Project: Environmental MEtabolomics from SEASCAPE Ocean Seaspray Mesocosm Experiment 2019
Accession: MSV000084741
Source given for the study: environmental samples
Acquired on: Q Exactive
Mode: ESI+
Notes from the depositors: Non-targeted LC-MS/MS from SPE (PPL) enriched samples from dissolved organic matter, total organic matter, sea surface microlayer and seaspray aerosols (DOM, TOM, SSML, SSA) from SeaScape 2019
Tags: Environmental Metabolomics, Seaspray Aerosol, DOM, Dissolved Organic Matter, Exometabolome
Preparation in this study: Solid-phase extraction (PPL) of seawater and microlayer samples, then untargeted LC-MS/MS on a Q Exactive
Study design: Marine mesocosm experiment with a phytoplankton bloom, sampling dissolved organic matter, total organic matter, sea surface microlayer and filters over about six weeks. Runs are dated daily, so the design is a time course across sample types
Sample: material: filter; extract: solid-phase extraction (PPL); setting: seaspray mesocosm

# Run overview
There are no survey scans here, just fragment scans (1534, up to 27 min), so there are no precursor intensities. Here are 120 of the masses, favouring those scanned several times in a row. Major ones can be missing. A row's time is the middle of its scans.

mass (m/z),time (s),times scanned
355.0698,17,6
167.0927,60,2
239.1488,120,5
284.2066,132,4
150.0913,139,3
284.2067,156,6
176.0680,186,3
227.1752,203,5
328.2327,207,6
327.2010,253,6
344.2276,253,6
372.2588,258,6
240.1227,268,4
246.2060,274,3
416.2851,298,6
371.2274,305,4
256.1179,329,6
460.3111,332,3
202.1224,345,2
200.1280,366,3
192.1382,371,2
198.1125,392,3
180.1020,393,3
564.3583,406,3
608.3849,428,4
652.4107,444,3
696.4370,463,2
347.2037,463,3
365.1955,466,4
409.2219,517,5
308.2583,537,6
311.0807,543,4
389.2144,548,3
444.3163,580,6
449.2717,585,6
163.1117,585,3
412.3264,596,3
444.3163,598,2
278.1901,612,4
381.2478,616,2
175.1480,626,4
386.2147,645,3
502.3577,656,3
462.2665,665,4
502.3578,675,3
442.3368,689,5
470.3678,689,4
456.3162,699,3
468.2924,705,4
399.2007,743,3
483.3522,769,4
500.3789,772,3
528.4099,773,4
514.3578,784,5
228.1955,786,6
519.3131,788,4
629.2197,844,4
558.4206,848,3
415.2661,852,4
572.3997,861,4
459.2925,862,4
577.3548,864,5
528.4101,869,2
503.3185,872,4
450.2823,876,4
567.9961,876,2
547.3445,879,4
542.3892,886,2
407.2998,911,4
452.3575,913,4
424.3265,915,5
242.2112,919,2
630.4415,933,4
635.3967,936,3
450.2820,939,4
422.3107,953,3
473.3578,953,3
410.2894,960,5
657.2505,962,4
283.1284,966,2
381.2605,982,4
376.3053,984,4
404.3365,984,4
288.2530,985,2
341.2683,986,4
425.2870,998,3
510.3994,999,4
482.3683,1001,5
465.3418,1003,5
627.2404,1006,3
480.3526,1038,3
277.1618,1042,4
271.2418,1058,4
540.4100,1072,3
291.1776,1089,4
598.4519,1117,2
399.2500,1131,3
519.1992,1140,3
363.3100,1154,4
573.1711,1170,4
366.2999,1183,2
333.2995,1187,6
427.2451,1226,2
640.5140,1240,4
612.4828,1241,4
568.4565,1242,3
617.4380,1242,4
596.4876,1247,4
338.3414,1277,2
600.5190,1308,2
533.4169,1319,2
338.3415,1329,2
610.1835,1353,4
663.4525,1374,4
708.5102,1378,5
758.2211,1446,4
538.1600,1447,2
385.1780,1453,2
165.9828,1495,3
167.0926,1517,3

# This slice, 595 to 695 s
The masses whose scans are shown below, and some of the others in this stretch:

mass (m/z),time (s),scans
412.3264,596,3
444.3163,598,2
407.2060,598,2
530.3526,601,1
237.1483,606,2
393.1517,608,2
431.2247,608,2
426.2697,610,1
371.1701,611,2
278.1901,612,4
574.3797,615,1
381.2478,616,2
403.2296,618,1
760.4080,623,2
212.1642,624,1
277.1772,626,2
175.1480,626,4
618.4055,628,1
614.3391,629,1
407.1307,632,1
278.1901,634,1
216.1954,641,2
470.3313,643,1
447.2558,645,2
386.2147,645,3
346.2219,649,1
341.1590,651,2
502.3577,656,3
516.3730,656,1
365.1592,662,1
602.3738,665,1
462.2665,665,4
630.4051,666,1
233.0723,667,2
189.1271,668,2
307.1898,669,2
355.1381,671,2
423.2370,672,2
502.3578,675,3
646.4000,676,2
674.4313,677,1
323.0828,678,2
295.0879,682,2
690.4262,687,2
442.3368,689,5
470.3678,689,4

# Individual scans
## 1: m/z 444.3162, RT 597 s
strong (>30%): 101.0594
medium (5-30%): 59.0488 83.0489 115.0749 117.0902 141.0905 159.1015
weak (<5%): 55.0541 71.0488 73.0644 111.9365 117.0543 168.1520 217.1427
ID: C20H46NO9+; most likely C20H42O9 as [M+NH4]+. No structure assigned. Confidence 0.85. Class: Organooxygen compounds.
Peak formulas, by exact mass: 59.0488: C3H7O+ | 71.0488: C4H7O+ | 73.0644: C4H9O+ | 83.0489: C5H7O+ | 101.0594: C5H9O2+ | 115.0749: C6H11O2+ | 117.0543: C5H9O3+ | 117.0902: C6H13O2+ | 141.0905: C8H13O2+ | 159.1015: C8H15O3+ | 217.1427: C11H21O4+

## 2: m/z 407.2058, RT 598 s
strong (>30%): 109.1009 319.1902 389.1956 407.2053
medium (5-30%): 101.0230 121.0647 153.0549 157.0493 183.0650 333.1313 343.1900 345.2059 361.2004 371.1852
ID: C22H31O7+; most likely C22H30O7 as [M+H]+. No structure assigned. Confidence 0.91.
Peak formulas, by exact mass: 101.0230: C4H5O3+ | 109.1009: C8H13+ | 121.0647: C8H9O+ | 153.0549: C8H9O3+ | 157.0493: C7H9O4+ | 183.0650: C9H11O4+ | 319.1902: C19H27O4+ (C3H4O3 lost) | 343.1900: C21H27O4+ (CH2O2 + H2O lost) | 345.2059: C21H29O4+ (CH2O3 lost) | 361.2004: C21H29O5+ (CH2O2 lost) | 371.1852: C22H27O5+ (2 H2O lost) | 389.1956: C22H29O6+ (H2O lost) | 407.2053: C22H31O7+ precursor

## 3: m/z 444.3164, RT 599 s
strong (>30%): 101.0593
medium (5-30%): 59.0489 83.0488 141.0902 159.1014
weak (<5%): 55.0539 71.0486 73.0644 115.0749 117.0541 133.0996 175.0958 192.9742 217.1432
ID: C20H46NO9+; most likely C20H42O9 as [M+NH4]+. No structure assigned. Confidence 0.85. Class: Organooxygen compounds.
Peak formulas, by exact mass: 59.0489: C3H7O+ | 83.0488: C5H7O+ | 101.0593: C5H9O2+ | 115.0749: C6H11O2+ | 141.0902: C8H13O2+ | 159.1014: C8H15O3+ | 217.1432: C11H21O4+

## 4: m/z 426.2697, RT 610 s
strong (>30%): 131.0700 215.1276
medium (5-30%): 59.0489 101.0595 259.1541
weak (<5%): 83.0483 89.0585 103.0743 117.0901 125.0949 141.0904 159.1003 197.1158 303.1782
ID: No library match. Candidate ion formulas, none certain: C19H40NO9+, score 0.42. Small ions: 131.0700 C6H11O3+, 101.0595 C5H9O2+, 59.0489 C3H7O+.

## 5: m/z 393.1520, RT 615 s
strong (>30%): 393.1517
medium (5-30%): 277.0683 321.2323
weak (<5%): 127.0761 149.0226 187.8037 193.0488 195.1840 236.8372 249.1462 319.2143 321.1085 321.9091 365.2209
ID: Ion formula probably C18H26NaO8+. A better scan would help confirm this. Confidence 0.81.
Peak formulas, by exact mass: 149.0226: C8H5O3+ | 193.0488: C10H9O4+ | 249.1462: C13H22NaO3+ | 277.0683: C12H14NaO6+ | 393.1517: C18H26NaO8+ precursor

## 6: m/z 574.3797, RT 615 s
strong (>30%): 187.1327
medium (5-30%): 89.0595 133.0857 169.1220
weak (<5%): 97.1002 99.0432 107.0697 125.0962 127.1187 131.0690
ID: C26H56NO12+; most likely C26H52O12 as [M+NH4]+. No structure assigned. Confidence 0.99. Class: Fatty Acyls.
Structure candidates for C26H52O12 [M+NH4]+, most likely first: O=C(CCCCCCCO)OCCOCCOCCOCCOCCOCCOCCOCCOCCO (in silico) (0.16) | CCCCCC(O)CC(=O)OCCOCCOCCOCCOCCOCCOCCOCCOCCO (in silico) (0.03) | none of these (0.81)
Peak formulas, by exact mass: 89.0595: C4H9O2+ | 125.0962: C8H13O+ | 133.0857: C6H13O3+ | 169.1220: C10H17O2+ | 187.1327: C10H19O3+

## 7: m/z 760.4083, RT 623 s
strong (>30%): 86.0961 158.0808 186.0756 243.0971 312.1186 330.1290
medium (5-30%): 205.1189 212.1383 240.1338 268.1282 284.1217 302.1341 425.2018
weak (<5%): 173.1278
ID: Ion formula probably C33H58N7O13+. Confidence 0.77.
Peak formulas, by exact mass: 86.0961: C5H12N+ | 158.0808: C7H12NO3+ | 173.1278: C8H17N2O2+ | 186.0756: C8H12NO4+ | 212.1383: C10H18N3O2+ | 240.1338: C11H18N3O3+ | 243.0971: C10H15N2O5+ | 268.1282: C12H18N3O4+ | 302.1341: C12H20N3O6+ | 312.1186: C13H18N3O6+ | 330.1290: C13H20N3O7+

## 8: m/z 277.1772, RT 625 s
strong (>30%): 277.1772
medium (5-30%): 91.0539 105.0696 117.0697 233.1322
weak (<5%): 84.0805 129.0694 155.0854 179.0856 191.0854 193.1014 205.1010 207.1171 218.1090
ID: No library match. No confident formula. Small ions: 84.0805 C5H10N+.

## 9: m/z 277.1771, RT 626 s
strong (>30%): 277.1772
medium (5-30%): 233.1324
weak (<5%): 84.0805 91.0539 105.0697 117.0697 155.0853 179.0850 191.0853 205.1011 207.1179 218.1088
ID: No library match. No confident formula. Small ions: 84.0805 C5H10N+.

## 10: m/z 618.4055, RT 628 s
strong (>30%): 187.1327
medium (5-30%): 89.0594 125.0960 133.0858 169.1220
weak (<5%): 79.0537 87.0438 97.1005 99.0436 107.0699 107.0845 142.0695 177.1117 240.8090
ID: C28H60NO13+; most likely C28H56O13 as [M+NH4]+. No structure assigned. Confidence 0.99. Class: Fatty Acyls.
Structure candidates for C28H56O13 [M+NH4]+, most likely first: O=C(CCCCCCCO)OCCOCCOCCOCCOCCOCCOCCOCCOCCOCCO (in silico) (0.16) | CCCCCC(O)CC(=O)OCCOCCOCCOCCOCCOCCOCCOCCOCCOCCO (in silico) (0.04) | none of these (0.80)
Peak formulas, by exact mass: 89.0594: C4H9O2+ | 125.0960: C8H13O+ | 133.0858: C6H13O3+ | 169.1220: C10H17O2+ | 187.1327: C10H19O3+

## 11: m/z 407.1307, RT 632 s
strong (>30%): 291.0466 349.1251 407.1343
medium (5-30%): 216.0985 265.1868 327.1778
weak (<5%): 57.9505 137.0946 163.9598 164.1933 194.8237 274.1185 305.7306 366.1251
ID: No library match. No confident formula.

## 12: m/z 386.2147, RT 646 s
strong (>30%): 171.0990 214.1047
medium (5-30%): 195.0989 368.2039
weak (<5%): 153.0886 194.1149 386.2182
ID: C17H33NNaO7+ fits the precursor's mass; [M+Na]+ of C17H33NO7. Structure not assigned.
Peak formulas, by exact mass: 171.0990: C7H16NaO3+ | 195.0989: C9H16NaO3+ | 214.1047: C8H17NNaO4+ | 368.2039: C17H31NNaO6+ (H2O lost) | 386.2182: C17H33NNaO7+ precursor

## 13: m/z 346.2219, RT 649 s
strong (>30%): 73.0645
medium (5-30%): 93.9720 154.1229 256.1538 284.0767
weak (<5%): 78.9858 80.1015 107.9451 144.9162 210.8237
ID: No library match. Candidate ion formulas, none certain: C17H32NO6+, score 0.41. Small ions: 73.0645 C4H9O+.

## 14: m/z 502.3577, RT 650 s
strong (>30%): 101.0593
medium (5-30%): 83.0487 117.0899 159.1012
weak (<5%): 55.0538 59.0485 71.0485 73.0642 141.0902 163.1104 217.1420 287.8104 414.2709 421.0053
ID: Ion formula probably C23H52NO10+. Confidence 0.72.
Peak formulas, by exact mass: 59.0485: C3H7O+ | 73.0642: C4H9O+ | 83.0487: C5H7O+ | 101.0593: C5H9O2+ | 117.0899: C6H13O2+ | 159.1012: C8H15O3+

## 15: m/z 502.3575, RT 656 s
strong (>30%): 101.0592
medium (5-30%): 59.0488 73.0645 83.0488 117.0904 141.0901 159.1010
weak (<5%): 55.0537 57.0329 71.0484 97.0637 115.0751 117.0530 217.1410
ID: Ion formula probably C23H52NO10+. Confidence 0.72.
Peak formulas, by exact mass: 59.0488: C3H7O+ | 73.0645: C4H9O+ | 83.0488: C5H7O+ | 101.0592: C5H9O2+ | 117.0904: C6H13O2+ | 141.0901: C8H13O2+ | 159.1010: C8H15O3+

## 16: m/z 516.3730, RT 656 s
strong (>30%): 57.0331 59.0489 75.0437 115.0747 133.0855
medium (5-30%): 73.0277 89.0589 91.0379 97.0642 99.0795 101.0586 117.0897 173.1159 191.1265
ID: C24H54NO10+; most likely C24H50O10 as [M+NH4]+. No structure assigned. Confidence 0.85.
Peak formulas, by exact mass: 57.0331: C3H5O+ | 59.0489: C3H7O+ | 73.0277: C3H5O2+ | 75.0437: C3H7O2+ | 89.0589: C4H9O2+ | 91.0379: C3H7O3+ | 97.0642: C6H9O+ | 99.0795: C6H11O+ | 101.0586: C5H9O2+ | 115.0747: C6H11O2+ | 133.0855: C6H13O3+ | 191.1265: C9H19O4+

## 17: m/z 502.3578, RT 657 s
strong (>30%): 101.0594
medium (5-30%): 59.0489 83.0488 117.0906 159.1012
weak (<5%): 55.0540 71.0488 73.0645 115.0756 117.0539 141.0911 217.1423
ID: Ion formula probably C23H52NO10+. Confidence 0.72.
Peak formulas, by exact mass: 59.0489: C3H7O+ | 71.0488: C4H7O+ | 73.0645: C4H9O+ | 83.0488: C5H7O+ | 101.0594: C5H9O2+ | 115.0756: C6H11O2+ | 117.0906: C6H13O2+ | 141.0911: C8H13O2+ | 159.1012: C8H15O3+

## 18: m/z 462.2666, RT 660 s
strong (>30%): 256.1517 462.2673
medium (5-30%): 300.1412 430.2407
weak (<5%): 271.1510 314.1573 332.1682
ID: Ion formula probably C20H41NNaO9+. Another ion of the same compound would help confirm this. Confidence 0.83.
Peak formulas, by exact mass: 256.1517: C11H23NNaO4+ | 300.1412: C12H23NNaO6+ | 314.1573: C13H25NNaO6+ | 430.2407: C19H37NNaO8+ (CH4O lost) | 462.2673: C20H41NNaO9+ precursor

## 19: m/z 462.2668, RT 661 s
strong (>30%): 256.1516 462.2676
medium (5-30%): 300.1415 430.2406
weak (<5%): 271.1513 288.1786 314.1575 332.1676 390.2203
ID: Ion formula probably C20H41NNaO9+. Another ion of the same compound would help confirm this. Confidence 0.84.
Peak formulas, by exact mass: 256.1516: C11H23NNaO4+ | 271.1513: C12H24NaO5+ | 300.1415: C12H23NNaO6+ | 314.1575: C13H25NNaO6+ | 430.2406: C19H37NNaO8+ (CH4O lost) | 462.2676: C20H41NNaO9+ precursor

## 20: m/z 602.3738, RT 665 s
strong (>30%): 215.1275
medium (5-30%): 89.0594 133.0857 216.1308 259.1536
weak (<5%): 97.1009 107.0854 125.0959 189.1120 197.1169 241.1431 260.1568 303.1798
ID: C27H56NO13+; most likely C27H52O13 as [M+NH4]+. No structure assigned. Confidence 0.97.
Structure candidates for C27H52O13 [M+NH4]+, most likely first: O=C(O)CCCCCCCC(=O)OCCOCCOCCOCCOCCOCCOCCOCCOCCO (in silico) (0.15) | O=C(CCCCCCCC(=O)OCCOCCOCCOCCOCCO)OCCOCCOCCOCCO (in silico) (0.07) | none of these (0.78)
Peak formulas, by exact mass: 89.0594: C4H9O2+ | 125.0959: C8H13O+ | 133.0857: C6H13O3+ | 197.1169: C11H17O3+ | 215.1275: C11H19O4+ | 259.1536: C13H23O5+ | 303.1798: C15H27O6+

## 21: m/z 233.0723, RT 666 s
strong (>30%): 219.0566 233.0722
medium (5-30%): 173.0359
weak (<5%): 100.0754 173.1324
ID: Likely [methoxy(phenyl)phosphoryl]benzene, COP(=O)(c1ccccc1)c1ccccc1 (C13H13O2P, [M+H]+). Confidence 0.71.
Structure candidates for C13H13O2P [M+H]+, most likely first: [methoxy(phenyl)phosphoryl]benzene, COP(=O)(c1ccccc1)c1ccccc1 (0.71) | none of these (0.29)
Peak formulas, by exact mass: 219.0566: C12H12O2P+ (CH2 lost) | 233.0722: C13H14O2P+ precursor

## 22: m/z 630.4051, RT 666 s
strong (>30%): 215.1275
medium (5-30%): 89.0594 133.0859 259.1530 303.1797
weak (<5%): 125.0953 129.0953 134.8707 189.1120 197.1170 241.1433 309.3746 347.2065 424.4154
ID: C29H60NO13+; most likely C29H56O13 as [M+NH4]+. No structure assigned. Confidence 0.95.
Peak formulas, by exact mass: 89.0594: C4H9O2+ | 133.0859: C6H13O3+ | 197.1170: C11H17O3+ | 215.1275: C11H19O4+ | 241.1433: C13H21O4+ | 259.1530: C13H23O5+ | 303.1797: C15H27O6+

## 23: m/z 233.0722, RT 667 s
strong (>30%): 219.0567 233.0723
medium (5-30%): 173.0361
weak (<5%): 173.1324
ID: Likely [methoxy(phenyl)phosphoryl]benzene, COP(=O)(c1ccccc1)c1ccccc1 (C13H13O2P, [M+H]+). Confidence 0.71.
Structure candidates for C13H13O2P [M+H]+, most likely first: [methoxy(phenyl)phosphoryl]benzene, COP(=O)(c1ccccc1)c1ccccc1 (0.71) | none of these (0.29)
Peak formulas, by exact mass: 219.0567: C12H12O2P+ (CH2 lost) | 233.0723: C13H14O2P+ precursor

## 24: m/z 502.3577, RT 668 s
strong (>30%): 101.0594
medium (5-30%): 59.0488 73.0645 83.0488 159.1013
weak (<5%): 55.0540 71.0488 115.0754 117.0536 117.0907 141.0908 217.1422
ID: Ion formula probably C23H52NO10+. Confidence 0.72.
Peak formulas, by exact mass: 59.0488: C3H7O+ | 73.0645: C4H9O+ | 83.0488: C5H7O+ | 101.0594: C5H9O2+ | 115.0754: C6H11O2+ | 117.0907: C6H13O2+ | 141.0908: C8H13O2+ | 159.1013: C8H15O3+

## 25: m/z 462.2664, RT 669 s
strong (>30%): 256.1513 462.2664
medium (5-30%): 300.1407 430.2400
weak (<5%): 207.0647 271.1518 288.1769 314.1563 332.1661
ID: Ion formula probably C20H41NNaO9+. Another ion of the same compound would help confirm this. Confidence 0.81.
Peak formulas, by exact mass: 256.1513: C11H23NNaO4+ | 300.1407: C12H23NNaO6+ | 314.1563: C13H25NNaO6+ | 430.2400: C19H37NNaO8+ (CH4O lost) | 462.2664: C20H41NNaO9+ precursor

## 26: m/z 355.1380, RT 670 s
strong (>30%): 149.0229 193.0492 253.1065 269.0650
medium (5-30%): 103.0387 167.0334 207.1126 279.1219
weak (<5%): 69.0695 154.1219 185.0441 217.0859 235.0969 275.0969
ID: C17H23O8+; most likely C17H22O8 as [M+H]+. No structure assigned. Confidence 0.89. Class: Benzene and substituted derivatives.
Peak formulas, by exact mass: 103.0387: C4H7O3+ | 149.0229: C8H5O3+ | 167.0334: C8H7O4+ | 193.0492: C10H9O4+ | 217.0859: C13H13O3+ | 253.1065: C13H17O5+ | 269.0650: C12H13O7+ (C5H10O lost) | 279.1219: C15H19O5+ (C2H4O3 lost)

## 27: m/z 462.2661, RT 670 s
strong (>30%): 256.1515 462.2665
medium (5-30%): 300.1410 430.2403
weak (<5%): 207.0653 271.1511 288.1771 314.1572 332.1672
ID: Ion formula probably C20H41NNaO9+. Another ion of the same compound would help confirm this. Confidence 0.61.
Peak formulas, by exact mass: 256.1515: C11H23NNaO4+ | 300.1410: C12H23NNaO6+ | 314.1572: C13H25NNaO6+ | 430.2403: C19H37NNaO8+ (CH4O lost) | 462.2665: C20H41NNaO9+ precursor

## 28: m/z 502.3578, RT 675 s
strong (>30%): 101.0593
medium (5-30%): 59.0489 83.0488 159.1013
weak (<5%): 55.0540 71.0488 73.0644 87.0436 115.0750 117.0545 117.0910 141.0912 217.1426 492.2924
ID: Ion formula probably C23H52NO10+. Confidence 0.72.
Peak formulas, by exact mass: 59.0489: C3H7O+ | 73.0644: C4H9O+ | 83.0488: C5H7O+ | 101.0593: C5H9O2+ | 115.0750: C6H11O2+ | 141.0912: C8H13O2+ | 159.1013: C8H15O3+

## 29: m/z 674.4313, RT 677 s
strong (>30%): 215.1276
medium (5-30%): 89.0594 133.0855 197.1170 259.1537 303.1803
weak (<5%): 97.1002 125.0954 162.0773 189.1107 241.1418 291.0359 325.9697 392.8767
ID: C31H64NO14+; most likely C31H60O14 as [M+NH4]+. No structure assigned. Confidence 0.93.
Peak formulas, by exact mass: 89.0594: C4H9O2+ | 125.0954: C8H13O+ | 133.0855: C6H13O3+ | 197.1170: C11H17O3+ | 215.1276: C11H19O4+ | 259.1537: C13H23O5+ | 303.1803: C15H27O6+

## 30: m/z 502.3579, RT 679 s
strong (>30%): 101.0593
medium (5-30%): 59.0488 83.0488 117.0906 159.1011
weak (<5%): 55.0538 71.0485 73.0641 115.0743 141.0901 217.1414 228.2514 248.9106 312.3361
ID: Ion formula probably C23H52NO10+. Confidence 0.72.
Peak formulas, by exact mass: 59.0488: C3H7O+ | 71.0485: C4H7O+ | 73.0641: C4H9O+ | 83.0488: C5H7O+ | 101.0593: C5H9O2+ | 115.0743: C6H11O2+ | 117.0906: C6H13O2+ | 159.1011: C8H15O3+

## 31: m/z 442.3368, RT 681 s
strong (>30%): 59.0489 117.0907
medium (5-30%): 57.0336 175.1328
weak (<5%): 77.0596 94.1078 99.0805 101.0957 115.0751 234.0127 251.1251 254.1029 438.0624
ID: Likely PPG (7), CC(O)COC(C)COC(C)COC(C)COC(C)COC(C)COC(C)CO (C21H44O8, [M+NH4]+). Confidence 0.85. Class: Organooxygen compounds.
Structure candidates for C21H44O8 [M+NH4]+, most likely first: PPG (7), CC(O)COC(C)COC(C)COC(C)COC(C)COC(C)COC(C)CO (0.85) | CC(O)COCC(C)OCC(C)OCC(C)OCC(C)OCC(C)OCC(C)O (0.03) | none of these (0.12)
Peak formulas, by exact mass: 57.0336: C3H5O+ | 59.0489: C3H7O+ | 99.0805: C6H11O+ | 101.0957: C6H13O+ | 115.0751: C6H11O2+ | 117.0907: C6H13O2+ | 175.1328: C9H19O3+

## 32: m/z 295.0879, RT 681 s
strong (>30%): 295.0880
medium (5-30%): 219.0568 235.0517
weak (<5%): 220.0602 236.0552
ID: [M+H]+ of C18H15O2P; a weak lead is O=P(Oc1ccccc1)(c1ccccc1)c1ccccc1 or something close to it. Confidence 0.52. Class: Benzene and substituted derivatives.
Structure candidates for C18H15O2P [M+H]+, most likely first: O=P(Oc1ccccc1)(c1ccccc1)c1ccccc1 (0.42) | none of these (0.58)
Peak formulas, by exact mass: 219.0568: C12H12O2P+ (C6H4 lost) | 295.0880: C18H16O2P+ precursor

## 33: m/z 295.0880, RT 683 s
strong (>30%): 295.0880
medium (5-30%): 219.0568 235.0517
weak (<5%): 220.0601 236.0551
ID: [M+H]+ of C18H15O2P; a weak lead is O=P(Oc1ccccc1)(c1ccccc1)c1ccccc1 or something close to it. Confidence 0.52. Class: Benzene and substituted derivatives.
Structure candidates for C18H15O2P [M+H]+, most likely first: O=P(Oc1ccccc1)(c1ccccc1)c1ccccc1 (0.42) | none of these (0.58)
Peak formulas, by exact mass: 219.0568: C12H12O2P+ (C6H4 lost) | 295.0880: C18H16O2P+ precursor

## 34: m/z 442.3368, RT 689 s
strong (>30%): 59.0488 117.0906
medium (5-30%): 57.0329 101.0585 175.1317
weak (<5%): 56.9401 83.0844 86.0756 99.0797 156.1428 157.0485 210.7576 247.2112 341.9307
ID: Likely PPG (7), CC(O)COC(C)COC(C)COC(C)COC(C)COC(C)COC(C)CO (C21H44O8, [M+NH4]+). Confidence 0.82. Class: Organooxygen compounds.
Structure candidates for C21H44O8 [M+NH4]+, most likely first: PPG (7), CC(O)COC(C)COC(C)COC(C)COC(C)COC(C)COC(C)CO (0.82) | CC(O)COCC(C)OCC(C)OCC(C)OCC(C)OCC(C)OCC(C)O (0.03) | none of these (0.15)
Peak formulas, by exact mass: 57.0329: C3H5O+ | 59.0488: C3H7O+ | 117.0906: C6H13O2+ | 175.1317: C9H19O3+

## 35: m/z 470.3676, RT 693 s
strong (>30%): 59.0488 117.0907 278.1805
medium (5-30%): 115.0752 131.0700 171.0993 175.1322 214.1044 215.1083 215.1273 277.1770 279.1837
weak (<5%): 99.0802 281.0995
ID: Ion formula probably C23H52NO8+. Confidence 0.51.
Peak formulas, by exact mass: 59.0488: C3H7O+ | 99.0802: C6H11O+ | 115.0752: C6H11O2+ | 117.0907: C6H13O2+ | 131.0700: C6H11O3+ | 175.1322: C9H19O3+ | 215.1273: C11H19O4+

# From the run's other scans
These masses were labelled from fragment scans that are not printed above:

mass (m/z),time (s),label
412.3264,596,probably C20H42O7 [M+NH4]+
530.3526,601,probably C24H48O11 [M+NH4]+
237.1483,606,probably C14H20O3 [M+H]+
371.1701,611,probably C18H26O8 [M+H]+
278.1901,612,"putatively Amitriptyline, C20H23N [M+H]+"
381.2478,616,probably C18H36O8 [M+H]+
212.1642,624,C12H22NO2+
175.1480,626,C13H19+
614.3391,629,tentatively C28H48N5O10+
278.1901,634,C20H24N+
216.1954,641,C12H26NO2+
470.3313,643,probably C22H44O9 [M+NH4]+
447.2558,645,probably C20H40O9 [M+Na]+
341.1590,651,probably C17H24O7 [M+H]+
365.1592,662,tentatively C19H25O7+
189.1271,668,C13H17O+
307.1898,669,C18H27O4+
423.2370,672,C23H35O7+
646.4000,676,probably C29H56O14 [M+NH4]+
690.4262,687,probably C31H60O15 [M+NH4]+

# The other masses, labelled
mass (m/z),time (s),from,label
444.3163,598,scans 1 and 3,probably C20H42O9 [M+NH4]+
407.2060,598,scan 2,probably C22H30O7 [M+H]+
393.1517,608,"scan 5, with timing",probably [M+Na]+ of the molecule that gives 371.1701 (C18H26O8)
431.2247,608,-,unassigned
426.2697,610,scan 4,unassigned
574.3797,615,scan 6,probably C26H52O12 [M+NH4]+
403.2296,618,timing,probably [M+Na]+ of the molecule that gives 381.2478 (C18H36O8)
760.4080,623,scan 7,tentatively C33H58N7O13+
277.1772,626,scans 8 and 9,unassigned
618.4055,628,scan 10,probably C28H56O13 [M+NH4]+
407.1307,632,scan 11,unassigned
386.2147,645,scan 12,probably C17H33NO7 [M+Na]+
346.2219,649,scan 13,unassigned
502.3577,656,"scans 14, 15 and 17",tentatively C23H52NO10+
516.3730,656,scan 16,probably C24H50O10 [M+NH4]+
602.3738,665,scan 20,probably C27H52O13 [M+NH4]+
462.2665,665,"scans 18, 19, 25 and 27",tentatively C20H41NNaO9+
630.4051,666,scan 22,probably C29H56O13 [M+NH4]+
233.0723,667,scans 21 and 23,"likely [methoxy(phenyl)phosphoryl]benzene, C13H13O2P [M+H]+, usually a lab contaminant"
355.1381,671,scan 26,probably C17H22O8 [M+H]+
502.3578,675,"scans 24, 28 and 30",tentatively C23H52NO10+
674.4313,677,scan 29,probably C31H60O14 [M+NH4]+
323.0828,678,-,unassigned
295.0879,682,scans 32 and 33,"tentatively O=P(Oc1ccccc1)(c1ccccc1)c1ccccc1 or an isomer, C18H15O2P [M+H]+, usually a lab contaminant"
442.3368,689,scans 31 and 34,"likely PPG (7), C21H44O8 [M+NH4]+, usually a lab contaminant"
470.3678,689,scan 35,tentatively C23H52NO8+

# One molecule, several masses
- At 611 s, 2 masses probably come from one molecule, C18H26O8: 371.1701 [M+H]+ and 393.1517 [M+Na]+.
- At 616 s, 2 masses probably come from one molecule, C18H36O8: 381.2478 [M+H]+ and 403.2296 [M+Na]+.